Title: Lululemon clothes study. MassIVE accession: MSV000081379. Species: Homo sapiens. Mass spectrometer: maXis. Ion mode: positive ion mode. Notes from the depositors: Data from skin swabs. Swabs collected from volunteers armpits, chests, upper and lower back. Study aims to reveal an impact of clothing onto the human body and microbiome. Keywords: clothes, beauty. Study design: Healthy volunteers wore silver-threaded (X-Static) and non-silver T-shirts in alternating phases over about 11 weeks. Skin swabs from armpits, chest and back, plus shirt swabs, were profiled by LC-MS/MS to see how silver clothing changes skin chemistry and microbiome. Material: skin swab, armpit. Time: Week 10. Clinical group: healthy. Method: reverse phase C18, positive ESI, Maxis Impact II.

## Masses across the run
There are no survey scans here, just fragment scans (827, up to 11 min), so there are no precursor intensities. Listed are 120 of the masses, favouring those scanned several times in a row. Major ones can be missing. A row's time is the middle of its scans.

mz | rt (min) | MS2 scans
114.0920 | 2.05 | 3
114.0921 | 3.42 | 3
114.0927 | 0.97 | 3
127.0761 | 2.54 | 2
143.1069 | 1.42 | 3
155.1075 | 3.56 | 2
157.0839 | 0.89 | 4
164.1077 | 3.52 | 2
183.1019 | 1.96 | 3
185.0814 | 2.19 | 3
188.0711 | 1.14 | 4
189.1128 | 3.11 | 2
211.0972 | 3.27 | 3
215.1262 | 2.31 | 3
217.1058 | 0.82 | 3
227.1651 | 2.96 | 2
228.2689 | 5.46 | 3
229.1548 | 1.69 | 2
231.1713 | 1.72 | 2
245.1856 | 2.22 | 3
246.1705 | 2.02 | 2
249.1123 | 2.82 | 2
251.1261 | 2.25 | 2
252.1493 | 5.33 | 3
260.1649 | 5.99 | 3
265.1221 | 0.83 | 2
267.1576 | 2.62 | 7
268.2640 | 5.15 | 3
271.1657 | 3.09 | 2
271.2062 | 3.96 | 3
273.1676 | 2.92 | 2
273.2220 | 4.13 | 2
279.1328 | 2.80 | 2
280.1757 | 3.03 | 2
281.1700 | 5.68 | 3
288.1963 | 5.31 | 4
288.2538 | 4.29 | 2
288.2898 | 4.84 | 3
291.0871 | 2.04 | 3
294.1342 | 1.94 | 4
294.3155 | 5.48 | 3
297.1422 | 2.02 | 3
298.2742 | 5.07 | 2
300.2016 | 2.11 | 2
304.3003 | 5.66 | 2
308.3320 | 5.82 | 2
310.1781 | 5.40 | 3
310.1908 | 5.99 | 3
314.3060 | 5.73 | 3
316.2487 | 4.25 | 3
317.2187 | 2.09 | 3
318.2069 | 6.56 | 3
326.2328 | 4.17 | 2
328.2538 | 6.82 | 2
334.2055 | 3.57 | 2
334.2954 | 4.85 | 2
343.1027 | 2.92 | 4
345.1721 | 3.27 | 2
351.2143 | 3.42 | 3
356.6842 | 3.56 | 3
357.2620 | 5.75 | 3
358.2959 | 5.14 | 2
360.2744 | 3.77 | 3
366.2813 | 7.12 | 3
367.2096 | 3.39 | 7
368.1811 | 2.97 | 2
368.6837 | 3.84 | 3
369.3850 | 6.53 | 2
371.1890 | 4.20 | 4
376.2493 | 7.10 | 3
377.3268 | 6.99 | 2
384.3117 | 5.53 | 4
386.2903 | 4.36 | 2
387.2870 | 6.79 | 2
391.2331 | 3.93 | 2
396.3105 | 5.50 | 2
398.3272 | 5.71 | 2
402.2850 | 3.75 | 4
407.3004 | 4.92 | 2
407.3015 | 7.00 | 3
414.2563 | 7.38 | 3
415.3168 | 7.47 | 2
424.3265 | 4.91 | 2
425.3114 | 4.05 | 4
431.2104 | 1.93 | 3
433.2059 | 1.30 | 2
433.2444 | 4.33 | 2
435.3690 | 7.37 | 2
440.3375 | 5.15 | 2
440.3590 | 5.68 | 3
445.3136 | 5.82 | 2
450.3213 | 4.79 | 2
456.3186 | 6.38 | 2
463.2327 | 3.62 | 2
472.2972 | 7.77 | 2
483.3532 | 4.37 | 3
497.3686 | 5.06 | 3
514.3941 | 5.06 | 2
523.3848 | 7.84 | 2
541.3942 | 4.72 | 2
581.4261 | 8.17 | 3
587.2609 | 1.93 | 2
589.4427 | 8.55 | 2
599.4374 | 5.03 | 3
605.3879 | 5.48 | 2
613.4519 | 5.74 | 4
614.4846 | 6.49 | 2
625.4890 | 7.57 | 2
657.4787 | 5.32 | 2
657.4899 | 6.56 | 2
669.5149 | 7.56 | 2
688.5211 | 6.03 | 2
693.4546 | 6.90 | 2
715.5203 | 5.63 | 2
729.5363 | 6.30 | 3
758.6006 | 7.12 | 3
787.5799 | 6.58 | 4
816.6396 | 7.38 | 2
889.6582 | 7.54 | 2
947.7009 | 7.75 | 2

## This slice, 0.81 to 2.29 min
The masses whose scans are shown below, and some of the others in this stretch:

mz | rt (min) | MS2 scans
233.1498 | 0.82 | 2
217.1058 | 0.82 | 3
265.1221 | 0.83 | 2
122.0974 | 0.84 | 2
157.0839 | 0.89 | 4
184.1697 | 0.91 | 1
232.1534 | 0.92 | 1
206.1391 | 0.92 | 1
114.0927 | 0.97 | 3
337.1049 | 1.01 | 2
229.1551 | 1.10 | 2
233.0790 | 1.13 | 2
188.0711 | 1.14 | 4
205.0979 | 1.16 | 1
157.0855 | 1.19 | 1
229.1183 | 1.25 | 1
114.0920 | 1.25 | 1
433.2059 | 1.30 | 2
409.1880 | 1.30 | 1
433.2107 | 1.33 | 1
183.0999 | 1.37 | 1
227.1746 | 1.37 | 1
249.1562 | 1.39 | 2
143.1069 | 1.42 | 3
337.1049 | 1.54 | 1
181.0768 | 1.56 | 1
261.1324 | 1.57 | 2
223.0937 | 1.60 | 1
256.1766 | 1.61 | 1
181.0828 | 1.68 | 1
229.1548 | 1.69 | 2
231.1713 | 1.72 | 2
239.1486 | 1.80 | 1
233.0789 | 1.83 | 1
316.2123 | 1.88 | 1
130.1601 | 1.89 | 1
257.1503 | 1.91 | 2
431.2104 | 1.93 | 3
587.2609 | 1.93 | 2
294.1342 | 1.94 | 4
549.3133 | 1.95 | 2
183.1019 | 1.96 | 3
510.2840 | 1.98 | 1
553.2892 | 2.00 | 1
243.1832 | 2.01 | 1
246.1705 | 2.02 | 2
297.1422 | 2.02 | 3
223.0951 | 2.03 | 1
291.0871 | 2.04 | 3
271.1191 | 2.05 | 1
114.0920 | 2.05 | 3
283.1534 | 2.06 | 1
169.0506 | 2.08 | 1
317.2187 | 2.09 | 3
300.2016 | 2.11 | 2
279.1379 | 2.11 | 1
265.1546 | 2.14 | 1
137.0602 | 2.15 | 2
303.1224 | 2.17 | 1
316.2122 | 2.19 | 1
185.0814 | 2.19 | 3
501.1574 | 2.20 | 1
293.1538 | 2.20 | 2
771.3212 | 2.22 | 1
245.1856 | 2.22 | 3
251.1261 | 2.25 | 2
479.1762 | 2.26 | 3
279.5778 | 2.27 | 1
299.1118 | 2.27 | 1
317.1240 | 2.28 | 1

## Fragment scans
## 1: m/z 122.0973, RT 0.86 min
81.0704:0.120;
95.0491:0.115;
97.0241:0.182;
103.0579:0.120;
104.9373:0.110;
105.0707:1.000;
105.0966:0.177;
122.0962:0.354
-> The ion is C8H12N+.
Peaks:
81.0704: C6H9+ (C2H3N lost)
105.0707: C8H9+ (NH3 lost)
122.0962: C8H12N+ precursor

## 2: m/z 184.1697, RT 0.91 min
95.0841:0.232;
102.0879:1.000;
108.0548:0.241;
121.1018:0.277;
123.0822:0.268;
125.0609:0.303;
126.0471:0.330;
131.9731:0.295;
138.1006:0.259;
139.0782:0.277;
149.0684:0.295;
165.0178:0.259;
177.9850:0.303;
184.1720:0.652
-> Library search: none. Formula: undetermined.

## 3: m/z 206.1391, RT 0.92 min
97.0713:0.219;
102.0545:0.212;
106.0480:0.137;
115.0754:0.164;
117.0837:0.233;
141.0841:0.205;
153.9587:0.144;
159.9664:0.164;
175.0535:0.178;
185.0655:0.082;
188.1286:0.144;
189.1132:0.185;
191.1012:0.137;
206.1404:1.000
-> The ion is C9H20NO4+. This scan alone may not settle the call.

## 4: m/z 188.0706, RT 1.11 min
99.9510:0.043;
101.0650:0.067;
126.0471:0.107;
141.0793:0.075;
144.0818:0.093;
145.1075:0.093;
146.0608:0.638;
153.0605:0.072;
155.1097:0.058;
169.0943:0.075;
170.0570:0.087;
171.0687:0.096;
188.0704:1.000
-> The ion is C11H10NO2+.
Peaks:
144.0818: C10H10N+ (CO2 lost)
146.0608: C9H8NO+ (C2H2O lost)
188.0704: C11H10NO2+ precursor

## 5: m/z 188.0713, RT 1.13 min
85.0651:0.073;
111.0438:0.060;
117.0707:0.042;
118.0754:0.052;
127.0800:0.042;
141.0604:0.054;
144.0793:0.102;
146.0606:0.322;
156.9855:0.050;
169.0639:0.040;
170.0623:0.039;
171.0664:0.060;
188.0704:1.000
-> The ion is C11H10NO2+.
Peaks:
111.0438: C6H7O2+ (C5H3N lost)
117.0707: C9H9+ (C2HNO2 lost)
144.0793: C10H10N+ (CO2 lost)
146.0606: C9H8NO+ (C2H2O lost)
188.0704: C11H10NO2+ precursor

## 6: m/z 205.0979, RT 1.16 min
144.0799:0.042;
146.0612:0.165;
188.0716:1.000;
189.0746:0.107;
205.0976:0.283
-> Level 2: Tryptophan | C11H12N2O2 | [M+H]+ | NC(Cc1c[nH]c2ccccc12)C(=O)O Ambiguous: O=C(O)CNCc1c[nH]c2ccccc12 fits too.
Peaks:
144.0799: C10H10N+ (CH3NO2 lost)
146.0612: C9H8NO+ (C2H5NO lost)
188.0716: C11H10NO2+ (NH3 lost)
205.0976: C11H13N2O2+ precursor

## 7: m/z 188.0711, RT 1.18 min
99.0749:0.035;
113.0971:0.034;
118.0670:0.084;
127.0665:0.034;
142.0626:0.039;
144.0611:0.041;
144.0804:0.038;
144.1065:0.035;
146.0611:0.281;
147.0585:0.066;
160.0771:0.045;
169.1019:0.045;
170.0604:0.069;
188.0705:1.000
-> Comes out with scan 6, and together they fit one molecule, C11H12N2O2, as [M+H]+ there and [M+H-NH3]+ here. The ion is then C11H10NO2+.
Peaks:
118.0670: C8H8N+ (C3H2O2 lost)
144.0804: C10H10N+ (CO2 lost)
146.0611: C9H8NO+ (C2H2O lost)
160.0771: C10H10NO+ (CO lost)
170.0604: C11H8NO+ (H2O lost)
188.0705: C11H10NO2+ precursor

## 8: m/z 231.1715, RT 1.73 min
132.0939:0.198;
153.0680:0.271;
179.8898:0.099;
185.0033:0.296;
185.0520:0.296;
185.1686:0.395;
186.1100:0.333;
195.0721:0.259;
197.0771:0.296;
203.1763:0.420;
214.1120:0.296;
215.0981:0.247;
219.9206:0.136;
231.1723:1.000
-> Tentative composition C11H23N2O3+. This scan alone may not settle the call.

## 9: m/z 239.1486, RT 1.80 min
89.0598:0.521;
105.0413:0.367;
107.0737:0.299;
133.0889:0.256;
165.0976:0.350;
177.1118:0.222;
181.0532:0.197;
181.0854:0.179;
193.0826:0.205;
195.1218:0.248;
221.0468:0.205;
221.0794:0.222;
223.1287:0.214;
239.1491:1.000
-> [M+H]+ of C10H22O6; best candidate, uncertain: pentaethylene glycol, OCCOCCOCCOCCOCCO.

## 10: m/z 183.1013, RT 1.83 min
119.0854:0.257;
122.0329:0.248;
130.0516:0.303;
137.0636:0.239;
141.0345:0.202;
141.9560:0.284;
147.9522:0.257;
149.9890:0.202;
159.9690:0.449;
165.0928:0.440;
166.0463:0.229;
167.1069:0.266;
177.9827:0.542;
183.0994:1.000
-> Tentative composition C10H15O3+. Much of the strong signal is not assigned to this ion.

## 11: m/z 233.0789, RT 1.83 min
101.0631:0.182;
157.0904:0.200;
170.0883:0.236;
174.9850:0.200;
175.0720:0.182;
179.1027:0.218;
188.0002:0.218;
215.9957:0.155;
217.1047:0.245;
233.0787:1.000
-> Tentative composition C11H14NaO4+. Another ion of the same compound would help confirm this.

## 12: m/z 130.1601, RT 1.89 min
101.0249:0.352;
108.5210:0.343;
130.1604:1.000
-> Tentative composition C8H20N+. This scan alone may not settle the call.

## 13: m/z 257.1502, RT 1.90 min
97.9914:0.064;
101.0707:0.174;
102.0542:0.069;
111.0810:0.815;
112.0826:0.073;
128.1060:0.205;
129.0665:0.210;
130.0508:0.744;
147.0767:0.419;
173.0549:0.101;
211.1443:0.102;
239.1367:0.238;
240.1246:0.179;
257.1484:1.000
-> C12H21N2O4+; most likely C12H20N2O4 as [M+H]+. No structure assigned. Likely class: Carboxylic acids and derivatives.
Peaks:
101.0707: C4H9N2O+
102.0542: C4H8NO2+
111.0810: C7H11O+
128.1060: C7H14NO+
129.0665: C5H9N2O2+
130.0508: C5H8NO3+
147.0767: C5H11N2O3+
173.0549: C6H9N2O4+ (C6H12 lost)
211.1443: C11H19N2O2+ (CH2O2 lost)
239.1367: C12H19N2O3+ (H2O lost)
240.1246: C12H18NO4+ (NH3 lost)
257.1484: C12H21N2O4+ precursor

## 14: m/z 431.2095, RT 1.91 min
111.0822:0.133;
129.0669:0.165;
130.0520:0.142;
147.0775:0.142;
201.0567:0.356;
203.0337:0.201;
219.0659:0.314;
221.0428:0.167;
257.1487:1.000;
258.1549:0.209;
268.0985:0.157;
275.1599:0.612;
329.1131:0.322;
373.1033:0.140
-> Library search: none. Formula: undetermined. By mass alone: 111.0822 C7H11O+.

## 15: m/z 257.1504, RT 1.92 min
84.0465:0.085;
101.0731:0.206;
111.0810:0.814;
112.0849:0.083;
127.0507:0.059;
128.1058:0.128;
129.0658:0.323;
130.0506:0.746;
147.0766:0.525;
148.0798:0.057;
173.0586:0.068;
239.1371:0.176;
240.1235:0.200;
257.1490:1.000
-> The ion is C12H21N2O4+. Likely class: Carboxylic acids and derivatives.
Peaks:
111.0810: C7H11O+
127.0507: C5H7N2O2+
128.1058: C7H14NO+
129.0658: C5H9N2O2+
130.0506: C5H8NO3+
147.0766: C5H11N2O3+
239.1371: C12H19N2O3+ (H2O lost)
240.1235: C12H18NO4+ (NH3 lost)
257.1490: C12H21N2O4+ precursor

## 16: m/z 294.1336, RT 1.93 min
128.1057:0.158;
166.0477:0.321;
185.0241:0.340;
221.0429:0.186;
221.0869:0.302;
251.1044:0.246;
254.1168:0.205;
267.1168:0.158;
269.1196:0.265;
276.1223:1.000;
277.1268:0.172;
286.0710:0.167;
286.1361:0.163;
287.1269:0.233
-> Tentative composition C15H20NO5+. This scan alone may not settle the call. Much of the strong signal is not assigned to this ion.

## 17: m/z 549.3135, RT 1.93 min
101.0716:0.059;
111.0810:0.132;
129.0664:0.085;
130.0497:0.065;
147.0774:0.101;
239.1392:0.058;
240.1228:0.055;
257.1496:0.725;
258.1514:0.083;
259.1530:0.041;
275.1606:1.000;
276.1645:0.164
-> The ion is C24H45N4O10+. Likely class: Carboxylic acids and derivatives.
Peaks:
101.0716: C4H9N2O+
111.0810: C7H11O+
129.0664: C5H9N2O2+
130.0497: C5H8NO3+
147.0774: C5H11N2O3+
239.1392: C12H19N2O3+
240.1228: C12H18NO4+
257.1496: C12H21N2O4+
275.1606: C12H23N2O5+

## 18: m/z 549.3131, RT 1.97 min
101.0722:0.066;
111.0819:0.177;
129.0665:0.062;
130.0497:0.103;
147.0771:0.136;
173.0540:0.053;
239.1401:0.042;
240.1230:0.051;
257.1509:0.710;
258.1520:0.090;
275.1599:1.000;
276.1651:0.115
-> The ion is C24H45N4O10+. Likely class: Carboxylic acids and derivatives.
Peaks:
101.0722: C4H9N2O+
111.0819: C7H11O+
129.0665: C5H9N2O2+
130.0497: C5H8NO3+
147.0771: C5H11N2O3+
173.0540: C6H9N2O4+
239.1401: C12H19N2O3+
240.1230: C12H18NO4+
275.1599: C12H23N2O5+

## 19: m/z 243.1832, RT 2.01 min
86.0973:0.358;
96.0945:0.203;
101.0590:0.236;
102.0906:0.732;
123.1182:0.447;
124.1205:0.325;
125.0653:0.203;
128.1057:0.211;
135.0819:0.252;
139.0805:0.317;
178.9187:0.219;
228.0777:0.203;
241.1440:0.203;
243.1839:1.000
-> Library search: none. Formula: undetermined. By mass alone: 123.1182 C9H15+, 86.0973 C5H12N+. Commonly read as 86.0973 (leucine or isoleucine immonium), though other structures fit.

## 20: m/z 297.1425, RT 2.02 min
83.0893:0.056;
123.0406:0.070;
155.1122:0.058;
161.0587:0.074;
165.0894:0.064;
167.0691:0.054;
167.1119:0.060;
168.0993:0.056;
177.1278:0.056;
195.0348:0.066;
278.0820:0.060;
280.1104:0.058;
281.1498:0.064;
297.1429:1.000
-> Tentative composition C12H22N2NaO5+. This scan alone may not settle the call.

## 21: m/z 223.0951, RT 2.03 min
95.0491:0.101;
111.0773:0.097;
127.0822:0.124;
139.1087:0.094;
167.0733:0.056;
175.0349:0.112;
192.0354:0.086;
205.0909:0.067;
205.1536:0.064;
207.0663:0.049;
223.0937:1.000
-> Tentative composition C10H16NaO4+. Another ion of the same compound would help confirm this.

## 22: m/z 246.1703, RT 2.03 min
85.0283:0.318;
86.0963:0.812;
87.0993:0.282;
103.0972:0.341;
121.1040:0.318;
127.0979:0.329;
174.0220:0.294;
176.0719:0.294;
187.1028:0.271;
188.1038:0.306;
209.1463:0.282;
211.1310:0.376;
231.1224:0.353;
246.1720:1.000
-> Tentative composition C12H24NO4+. This scan alone may not settle the call.

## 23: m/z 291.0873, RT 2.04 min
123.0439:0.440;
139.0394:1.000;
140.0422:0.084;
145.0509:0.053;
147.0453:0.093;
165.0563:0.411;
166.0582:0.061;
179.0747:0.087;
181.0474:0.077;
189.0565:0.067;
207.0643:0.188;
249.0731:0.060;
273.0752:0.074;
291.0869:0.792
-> [M+H]+ of C15H14O6. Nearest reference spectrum epicatechin, Oc1cc(O)c2c(c1)OC(c1ccc(O)c(O)c1)C(O)C2; the fit is partial, so an isomer is as likely. The spectrum does not separate it from 3`,4,4`,5,7-Pentahydroxyflavan (Oc1cc(O)c2c(c1)OC(c1ccc(O)c(O)c1)CC2O). (Phenylpropanoids and polyketides > Flavonoids).
Peaks:
123.0439: C7H7O2+
139.0394: C7H7O3+
147.0453: C9H7O2+
165.0563: C9H9O3+
189.0565: C11H9O3+
207.0643: C11H11O4+ (C4H4O2 lost)
249.0731: C13H13O5+ (C2H2O lost)
273.0752: C15H13O5+ (H2O lost)
291.0869: C15H15O6+ precursor

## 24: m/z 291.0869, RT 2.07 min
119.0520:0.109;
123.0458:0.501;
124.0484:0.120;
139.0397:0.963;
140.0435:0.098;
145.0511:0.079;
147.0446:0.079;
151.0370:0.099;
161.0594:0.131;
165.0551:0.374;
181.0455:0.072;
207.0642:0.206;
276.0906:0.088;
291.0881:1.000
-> [M+H]+ of C15H14O6. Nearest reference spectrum epicatechin, Oc1cc(O)c2c(c1)OC(c1ccc(O)c(O)c1)C(O)C2; the fit is partial, so an isomer is as likely. Could also be 3`,4,4`,5,7-Pentahydroxyflavan (Oc1cc(O)c2c(c1)OC(c1ccc(O)c(O)c1)CC2O).
Peaks:
123.0458: C7H7O2+
139.0397: C7H7O3+
147.0446: C9H7O2+
161.0594: C10H9O2+
165.0551: C9H9O3+
207.0642: C11H11O4+ (C4H4O2 lost)
291.0881: C15H15O6+ precursor

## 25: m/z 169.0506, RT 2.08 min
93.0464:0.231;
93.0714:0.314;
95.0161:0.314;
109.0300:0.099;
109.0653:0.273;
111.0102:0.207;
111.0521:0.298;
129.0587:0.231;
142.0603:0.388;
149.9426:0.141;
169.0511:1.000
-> Tentative composition C8H9O4+. This scan alone may not settle the call.

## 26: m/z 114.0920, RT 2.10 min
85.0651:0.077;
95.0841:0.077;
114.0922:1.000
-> The ion is C6H12NO+. This scan alone may not settle the call.
Peaks:
85.0651: C5H9O+ (CH3N lost)
114.0922: C6H12NO+ precursor

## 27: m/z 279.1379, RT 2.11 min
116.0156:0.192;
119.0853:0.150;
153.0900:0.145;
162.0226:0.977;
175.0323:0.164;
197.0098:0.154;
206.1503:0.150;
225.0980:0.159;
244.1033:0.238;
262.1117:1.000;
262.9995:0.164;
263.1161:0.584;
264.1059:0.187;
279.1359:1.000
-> C11H23N2O4S+; most likely C11H22N2O4S as [M+H]+. No structure assigned. Likely class: Carboxylic acids and derivatives. This scan alone may not settle the call.
Peaks:
116.0156: C4H6NOS+
119.0853: C9H11+
153.0900: C9H13O2+
162.0226: C5H8NO3S+
262.1117: C11H20NO4S+ (NH3 lost)
279.1359: C11H23N2O4S+ precursor

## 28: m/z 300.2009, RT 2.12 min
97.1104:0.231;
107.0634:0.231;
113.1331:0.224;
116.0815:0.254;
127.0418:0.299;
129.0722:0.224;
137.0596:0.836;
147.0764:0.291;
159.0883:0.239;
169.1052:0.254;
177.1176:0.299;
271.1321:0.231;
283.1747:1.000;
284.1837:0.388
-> The ion is C12H30NO7+. This scan alone may not settle the call. Much of the strong signal is not assigned to this ion.

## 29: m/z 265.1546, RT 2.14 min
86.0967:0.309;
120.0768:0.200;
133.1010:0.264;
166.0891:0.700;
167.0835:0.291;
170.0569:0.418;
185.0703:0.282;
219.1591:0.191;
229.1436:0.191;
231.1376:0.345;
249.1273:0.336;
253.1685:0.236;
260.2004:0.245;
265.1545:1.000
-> Tentative composition C14H21N2O3+. This scan alone may not settle the call. Much of the strong signal is not assigned to this ion.

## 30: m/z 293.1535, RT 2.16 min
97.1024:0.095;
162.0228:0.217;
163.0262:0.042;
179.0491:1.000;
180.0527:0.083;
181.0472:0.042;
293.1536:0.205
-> Likely S-(1-hydroxy-3-methylhexan-3-yl)-cysteinylglycine, CCCC(C)(CCO)SCC(N)C(=O)NCC(=O)O or a close isomer (C12H24N2O4S, [M+H]+).
Peaks:
97.1024: C7H13+
162.0228: C5H8NO3S+
179.0491: C5H11N2O3S+
293.1536: C12H25N2O4S+ precursor

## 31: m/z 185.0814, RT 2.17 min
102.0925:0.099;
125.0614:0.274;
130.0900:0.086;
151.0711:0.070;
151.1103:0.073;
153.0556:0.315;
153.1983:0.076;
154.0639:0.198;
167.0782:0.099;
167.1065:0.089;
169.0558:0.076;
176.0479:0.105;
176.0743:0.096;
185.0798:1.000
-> Tentative composition C9H13O4+.

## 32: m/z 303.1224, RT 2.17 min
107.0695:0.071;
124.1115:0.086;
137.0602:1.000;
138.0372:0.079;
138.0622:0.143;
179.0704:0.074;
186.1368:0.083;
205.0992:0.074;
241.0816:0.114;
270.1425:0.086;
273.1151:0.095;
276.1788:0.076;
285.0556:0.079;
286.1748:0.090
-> Tentative composition C17H19O5+.
Peaks:
107.0695: C4H11O3+
137.0602: C8H9O2+
179.0704: C10H11O3+
205.0992: C16H13+
273.1151: C16H17O4+ (CH2O lost)

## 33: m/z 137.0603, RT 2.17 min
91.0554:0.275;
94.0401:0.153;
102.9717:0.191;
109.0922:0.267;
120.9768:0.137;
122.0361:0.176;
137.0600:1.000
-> Tentative composition C8H9O2+.
Peaks:
91.0554: C7H7+ (CH2O2 lost)
137.0600: C8H9O2+ precursor

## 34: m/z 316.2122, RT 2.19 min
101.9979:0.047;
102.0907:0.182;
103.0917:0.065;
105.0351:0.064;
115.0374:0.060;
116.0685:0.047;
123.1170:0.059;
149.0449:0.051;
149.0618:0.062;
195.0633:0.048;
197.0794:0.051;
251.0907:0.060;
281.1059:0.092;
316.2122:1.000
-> Tentative composition C16H30NO5+. This scan alone may not settle the call.

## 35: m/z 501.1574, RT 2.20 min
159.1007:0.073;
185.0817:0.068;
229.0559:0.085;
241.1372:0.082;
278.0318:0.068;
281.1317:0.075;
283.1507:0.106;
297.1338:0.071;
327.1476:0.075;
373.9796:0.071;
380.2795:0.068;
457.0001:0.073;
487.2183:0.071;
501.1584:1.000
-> The ion is C20H30NaO13+. Another ion of the same compound would help confirm this.

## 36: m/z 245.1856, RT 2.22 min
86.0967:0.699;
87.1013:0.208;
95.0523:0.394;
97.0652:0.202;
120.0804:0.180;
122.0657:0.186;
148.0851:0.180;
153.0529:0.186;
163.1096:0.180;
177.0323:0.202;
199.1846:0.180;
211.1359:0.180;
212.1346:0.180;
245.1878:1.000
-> The ion is C12H25N2O3+. This scan alone may not settle the call. Much of the strong signal is not assigned to this ion.

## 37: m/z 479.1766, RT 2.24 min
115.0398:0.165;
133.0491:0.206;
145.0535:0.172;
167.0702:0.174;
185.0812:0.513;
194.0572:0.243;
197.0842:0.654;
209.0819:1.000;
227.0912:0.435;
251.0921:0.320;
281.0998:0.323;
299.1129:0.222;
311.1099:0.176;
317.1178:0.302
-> Likely Kelampayoside A, COc1cc(OC2OC(COC3OCC(O)(CO)C3O)C(O)C(O)C2O)cc(OC)c1OC or a close isomer (C20H30O13, [M+H]+). Likely class: Organooxygen compounds.
Peaks:
115.0398: C5H7O3+
133.0491: C5H9O4+
167.0702: C9H11O3+
185.0812: C9H13O4+
209.0819: C11H13O4+
227.0912: C11H15O5+
251.0921: C13H15O5+
281.0998: C14H17O6+
299.1129: C14H19O7+
311.1099: C15H19O7+
Candidates for C20H30O13 [M+H]+, with the chance of each:
Kelampayoside A, COc1cc(OC2OC(COC3OCC(O)(CO)C3O)C(O)C(O)C2O)cc(OC)c1OC (0.24)
COc1cc(OC2OC(COC3OCC(O)C(O)C3O)C(O)C(O)C2O)cc(OC)c1OC (0.03)
none of these (0.73)

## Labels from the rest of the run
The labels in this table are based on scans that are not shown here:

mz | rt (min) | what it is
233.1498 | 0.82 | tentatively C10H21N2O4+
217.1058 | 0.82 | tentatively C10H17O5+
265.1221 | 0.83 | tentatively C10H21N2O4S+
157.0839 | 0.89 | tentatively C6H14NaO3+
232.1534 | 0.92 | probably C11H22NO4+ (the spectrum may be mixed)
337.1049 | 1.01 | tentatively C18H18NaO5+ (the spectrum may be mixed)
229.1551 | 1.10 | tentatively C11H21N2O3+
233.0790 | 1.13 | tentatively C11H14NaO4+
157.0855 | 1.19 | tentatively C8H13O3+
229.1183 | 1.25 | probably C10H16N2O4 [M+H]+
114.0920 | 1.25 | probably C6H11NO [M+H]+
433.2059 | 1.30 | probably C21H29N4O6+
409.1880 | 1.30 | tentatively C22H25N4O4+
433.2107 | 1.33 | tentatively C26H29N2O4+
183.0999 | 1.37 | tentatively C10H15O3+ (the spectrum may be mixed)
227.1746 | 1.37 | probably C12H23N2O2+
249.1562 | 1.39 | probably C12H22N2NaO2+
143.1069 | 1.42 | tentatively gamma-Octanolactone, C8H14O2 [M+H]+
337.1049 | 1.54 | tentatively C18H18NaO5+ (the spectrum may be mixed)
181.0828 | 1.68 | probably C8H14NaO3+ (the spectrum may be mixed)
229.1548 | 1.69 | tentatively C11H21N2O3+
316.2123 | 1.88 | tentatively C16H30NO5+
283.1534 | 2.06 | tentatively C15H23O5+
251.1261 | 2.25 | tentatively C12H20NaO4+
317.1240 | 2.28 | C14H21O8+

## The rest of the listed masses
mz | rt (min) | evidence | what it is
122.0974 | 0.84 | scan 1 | C8H12N+
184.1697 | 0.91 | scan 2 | unlabelled
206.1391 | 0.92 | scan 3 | probably C9H20NO4+
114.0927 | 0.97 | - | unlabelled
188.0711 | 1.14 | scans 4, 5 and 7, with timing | probably [M+H-NH3]+ of the molecule that gives 205.0979 (putatively Tryptophan or an isomer)
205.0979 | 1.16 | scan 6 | putatively Tryptophan or an isomer, C11H12N2O2 [M+H]+
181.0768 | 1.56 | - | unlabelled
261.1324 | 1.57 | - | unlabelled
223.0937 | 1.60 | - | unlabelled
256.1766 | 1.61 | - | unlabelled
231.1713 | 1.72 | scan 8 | tentatively C11H23N2O3+
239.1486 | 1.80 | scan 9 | tentatively pentaethylene glycol, C10H22O6 [M+H]+, usually a lab contaminant
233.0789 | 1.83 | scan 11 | tentatively C11H14NaO4+
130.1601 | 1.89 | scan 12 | tentatively C8H20N+
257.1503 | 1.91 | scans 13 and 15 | probably C12H20N2O4 [M+H]+
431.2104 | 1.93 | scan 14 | unlabelled
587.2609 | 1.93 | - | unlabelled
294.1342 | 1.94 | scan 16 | tentatively C15H20NO5+ (the spectrum may be mixed)
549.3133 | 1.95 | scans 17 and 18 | C24H45N4O10+
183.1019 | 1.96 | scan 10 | tentatively C10H15O3+ (the spectrum may be mixed)
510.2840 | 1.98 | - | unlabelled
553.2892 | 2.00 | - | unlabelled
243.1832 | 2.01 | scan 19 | unlabelled
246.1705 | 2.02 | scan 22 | tentatively C12H24NO4+
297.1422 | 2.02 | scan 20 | tentatively C12H22N2NaO5+
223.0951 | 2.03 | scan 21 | tentatively C10H16NaO4+
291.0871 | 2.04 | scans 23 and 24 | tentatively epicatechin or an isomer, C15H14O6 [M+H]+
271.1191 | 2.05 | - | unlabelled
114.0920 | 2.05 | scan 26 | probably C6H12NO+
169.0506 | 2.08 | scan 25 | tentatively C8H9O4+
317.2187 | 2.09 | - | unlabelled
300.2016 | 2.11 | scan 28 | probably C12H30NO7+ (the spectrum may be mixed)
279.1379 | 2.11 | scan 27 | probably C11H22N2O4S [M+H]+
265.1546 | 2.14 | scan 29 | tentatively C14H21N2O3+ (the spectrum may be mixed)
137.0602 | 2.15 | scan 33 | tentatively C8H9O2+
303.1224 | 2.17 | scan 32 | tentatively C17H19O5+
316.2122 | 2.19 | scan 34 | tentatively C16H30NO5+
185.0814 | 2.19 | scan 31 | tentatively C9H13O4+
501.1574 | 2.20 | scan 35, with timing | probably [M+Na]+ of the molecule that gives 479.1762 (likely Kelampayoside A or an isomer)
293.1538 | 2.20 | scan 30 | likely S-(1-hydroxy-3-methylhexan-3-yl)-cysteinylglycine or an isomer, C12H24N2O4S [M+H]+
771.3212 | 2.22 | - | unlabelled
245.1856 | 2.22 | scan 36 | probably C12H25N2O3+ (the spectrum may be mixed)
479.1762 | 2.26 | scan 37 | likely Kelampayoside A or an isomer, C20H30O13 [M+H]+
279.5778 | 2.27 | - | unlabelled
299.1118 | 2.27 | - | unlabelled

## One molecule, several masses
- At 1.16 min, 2 masses probably come from one molecule, putatively Tryptophan or an isomer (C11H12N2O2): 205.0979 [M+H]+ and 188.0711 [M+H-NH3]+.
- At 2.26 min, 2 masses probably come from one molecule, likely Kelampayoside A or an isomer (C20H30O13): 479.1762 [M+H]+ and 501.1574 [M+Na]+.